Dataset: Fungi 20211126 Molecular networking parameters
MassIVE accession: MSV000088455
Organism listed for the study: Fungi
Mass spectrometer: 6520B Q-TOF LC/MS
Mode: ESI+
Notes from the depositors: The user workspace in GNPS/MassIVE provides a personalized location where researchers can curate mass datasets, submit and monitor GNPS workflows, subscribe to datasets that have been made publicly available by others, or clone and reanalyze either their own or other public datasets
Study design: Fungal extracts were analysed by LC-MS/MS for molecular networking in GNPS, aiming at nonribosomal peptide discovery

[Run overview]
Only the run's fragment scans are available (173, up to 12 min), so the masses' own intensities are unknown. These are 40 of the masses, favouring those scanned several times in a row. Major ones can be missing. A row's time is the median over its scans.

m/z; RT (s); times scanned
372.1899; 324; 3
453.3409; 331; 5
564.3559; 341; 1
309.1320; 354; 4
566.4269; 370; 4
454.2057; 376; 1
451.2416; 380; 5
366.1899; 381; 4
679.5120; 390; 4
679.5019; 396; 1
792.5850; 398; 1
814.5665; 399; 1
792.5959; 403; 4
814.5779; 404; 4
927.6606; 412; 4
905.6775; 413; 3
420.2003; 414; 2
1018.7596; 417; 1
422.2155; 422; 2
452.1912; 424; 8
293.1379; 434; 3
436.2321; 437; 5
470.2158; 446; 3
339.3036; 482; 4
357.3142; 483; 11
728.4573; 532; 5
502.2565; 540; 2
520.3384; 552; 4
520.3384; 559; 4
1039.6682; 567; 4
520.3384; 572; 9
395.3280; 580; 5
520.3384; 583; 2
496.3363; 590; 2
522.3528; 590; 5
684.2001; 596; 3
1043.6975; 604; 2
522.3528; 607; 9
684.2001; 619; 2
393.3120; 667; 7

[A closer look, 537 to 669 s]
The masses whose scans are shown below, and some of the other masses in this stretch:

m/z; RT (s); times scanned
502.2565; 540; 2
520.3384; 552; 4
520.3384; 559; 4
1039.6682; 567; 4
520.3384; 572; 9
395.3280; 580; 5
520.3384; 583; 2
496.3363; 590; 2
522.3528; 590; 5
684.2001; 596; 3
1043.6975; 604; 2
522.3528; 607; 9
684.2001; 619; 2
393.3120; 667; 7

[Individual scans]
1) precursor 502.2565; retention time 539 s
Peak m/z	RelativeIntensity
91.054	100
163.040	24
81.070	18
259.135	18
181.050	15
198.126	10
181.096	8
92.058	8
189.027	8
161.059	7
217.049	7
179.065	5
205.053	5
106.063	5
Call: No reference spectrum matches. Formula: undetermined. Small ions: 91.054 C7H7+, 81.070 C6H9+.

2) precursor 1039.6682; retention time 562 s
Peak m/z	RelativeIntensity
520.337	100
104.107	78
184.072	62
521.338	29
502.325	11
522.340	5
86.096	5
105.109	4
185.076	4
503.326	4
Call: Ion formula probably C52H101N2O14P2+. Class: Glycerophospholipids.
Peak assignments:
- 184.072 C5H15NO4P+
- 104.107 C5H14NO+
- 86.096 C5H12N+

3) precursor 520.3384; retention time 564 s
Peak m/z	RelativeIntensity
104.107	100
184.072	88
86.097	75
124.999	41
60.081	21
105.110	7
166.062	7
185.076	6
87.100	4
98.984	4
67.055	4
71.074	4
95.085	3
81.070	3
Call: [M+H]+ of LPC 18:2, C26H50NO7P (rule-based lipid annotation).
Peak assignments:
- 184.072 C5H15NO4P+
- 166.062 C5H13NO3P+
- 124.999 C2H6O4P+
- 104.107 C5H14NO+
- 86.097 C5H12N+
- 60.081 C3H10N+

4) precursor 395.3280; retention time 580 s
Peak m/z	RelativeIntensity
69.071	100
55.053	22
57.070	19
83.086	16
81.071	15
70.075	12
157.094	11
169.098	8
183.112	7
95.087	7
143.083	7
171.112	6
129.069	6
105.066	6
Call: Ion C28H43O+, likely [M+H]+ of C28H42O; structure open.
Peak assignments:
- 129.069 C10H9+
- 83.086 C6H11+
- 81.071 C6H9+
- 69.071 C5H9+
- 57.070 C4H9+
- 55.053 C4H7+

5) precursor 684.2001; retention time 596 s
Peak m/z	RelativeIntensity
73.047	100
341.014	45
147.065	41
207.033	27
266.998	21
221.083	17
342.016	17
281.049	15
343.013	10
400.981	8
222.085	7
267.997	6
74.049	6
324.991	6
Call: Reads as siloxane background ion.

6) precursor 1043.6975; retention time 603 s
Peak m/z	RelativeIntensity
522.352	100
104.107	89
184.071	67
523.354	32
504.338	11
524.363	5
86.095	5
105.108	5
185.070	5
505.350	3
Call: The ion is C52H105N2O14P2+. Class: Glycerophospholipids.
Peak assignments:
- 185.070 C11H9N2O+
- 104.107 C5H14NO+

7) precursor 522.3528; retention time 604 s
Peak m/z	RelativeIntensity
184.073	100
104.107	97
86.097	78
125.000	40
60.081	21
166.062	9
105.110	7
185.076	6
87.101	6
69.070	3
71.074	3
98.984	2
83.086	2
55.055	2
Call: Lipid: LPC 18:1 (C26H52NO7P, [M+H]+). Double-bond position and branching are not determined.
Peak assignments:
- 184.073 C5H15NO4P+
- 166.062 C5H13NO3P+
- 125.000 C2H6O4P+
- 104.107 C5H14NO+
- 86.097 C5H12N+
- 60.081 C3H10N+

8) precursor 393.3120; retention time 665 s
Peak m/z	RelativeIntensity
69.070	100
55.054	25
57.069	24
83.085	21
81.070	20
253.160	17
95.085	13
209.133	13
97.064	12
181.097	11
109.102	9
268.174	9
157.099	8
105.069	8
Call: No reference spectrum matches. Tentative formulas, best first: C23H41N2O3+ 0.14. Small ions: 109.102 C8H13+, 95.085 C7H11+, 83.085 C6H11+, 81.070 C6H9+, 69.070 C5H9+, 57.069 C4H9+, 55.054 C4H7+.

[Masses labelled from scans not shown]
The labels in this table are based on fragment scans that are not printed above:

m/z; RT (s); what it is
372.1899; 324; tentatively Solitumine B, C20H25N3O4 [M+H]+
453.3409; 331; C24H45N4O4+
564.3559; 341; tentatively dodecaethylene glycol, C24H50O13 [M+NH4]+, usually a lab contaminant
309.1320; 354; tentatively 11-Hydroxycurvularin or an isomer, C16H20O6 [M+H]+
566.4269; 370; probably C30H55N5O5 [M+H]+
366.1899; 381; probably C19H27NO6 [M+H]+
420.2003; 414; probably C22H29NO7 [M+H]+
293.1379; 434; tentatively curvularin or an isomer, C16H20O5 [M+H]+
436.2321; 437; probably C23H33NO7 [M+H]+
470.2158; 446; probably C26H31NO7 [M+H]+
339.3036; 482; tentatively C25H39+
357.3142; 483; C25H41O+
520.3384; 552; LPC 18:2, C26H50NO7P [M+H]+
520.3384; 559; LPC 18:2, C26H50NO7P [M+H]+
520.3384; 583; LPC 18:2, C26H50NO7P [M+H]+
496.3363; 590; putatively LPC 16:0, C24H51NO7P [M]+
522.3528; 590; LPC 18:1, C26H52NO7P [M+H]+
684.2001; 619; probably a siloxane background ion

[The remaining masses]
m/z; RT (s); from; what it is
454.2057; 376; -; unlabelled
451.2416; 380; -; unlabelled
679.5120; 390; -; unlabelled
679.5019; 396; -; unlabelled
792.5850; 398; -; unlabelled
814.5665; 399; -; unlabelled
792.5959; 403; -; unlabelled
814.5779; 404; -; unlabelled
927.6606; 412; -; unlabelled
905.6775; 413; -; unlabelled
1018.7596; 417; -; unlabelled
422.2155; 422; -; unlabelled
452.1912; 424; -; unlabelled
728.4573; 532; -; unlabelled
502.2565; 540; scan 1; unlabelled
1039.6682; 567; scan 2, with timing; probably [2M+H]+ of the molecule that gives 520.3384 (LPC 18:2)
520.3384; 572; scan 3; LPC 18:2, C26H50NO7P [M+H]+
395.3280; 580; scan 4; probably C28H42O [M+H]+
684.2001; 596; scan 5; probably a siloxane background ion
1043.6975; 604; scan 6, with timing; probably [2M+H]+ of the molecule that gives 522.3528 (LPC 18:1)
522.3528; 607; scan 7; LPC 18:1, C26H52NO7P [M+H]+
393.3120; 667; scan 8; unlabelled

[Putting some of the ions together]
- At 572 s, 2 masses probably come from one molecule, LPC 18:2 (C26H50NO7P): 520.3384 [M+H]+ and 1039.6682 [2M+H]+.
- At 607 s, 2 masses probably come from one molecule, LPC 18:1 (C26H52NO7P): 522.3528 [M+H]+ and 1043.6975 [2M+H]+.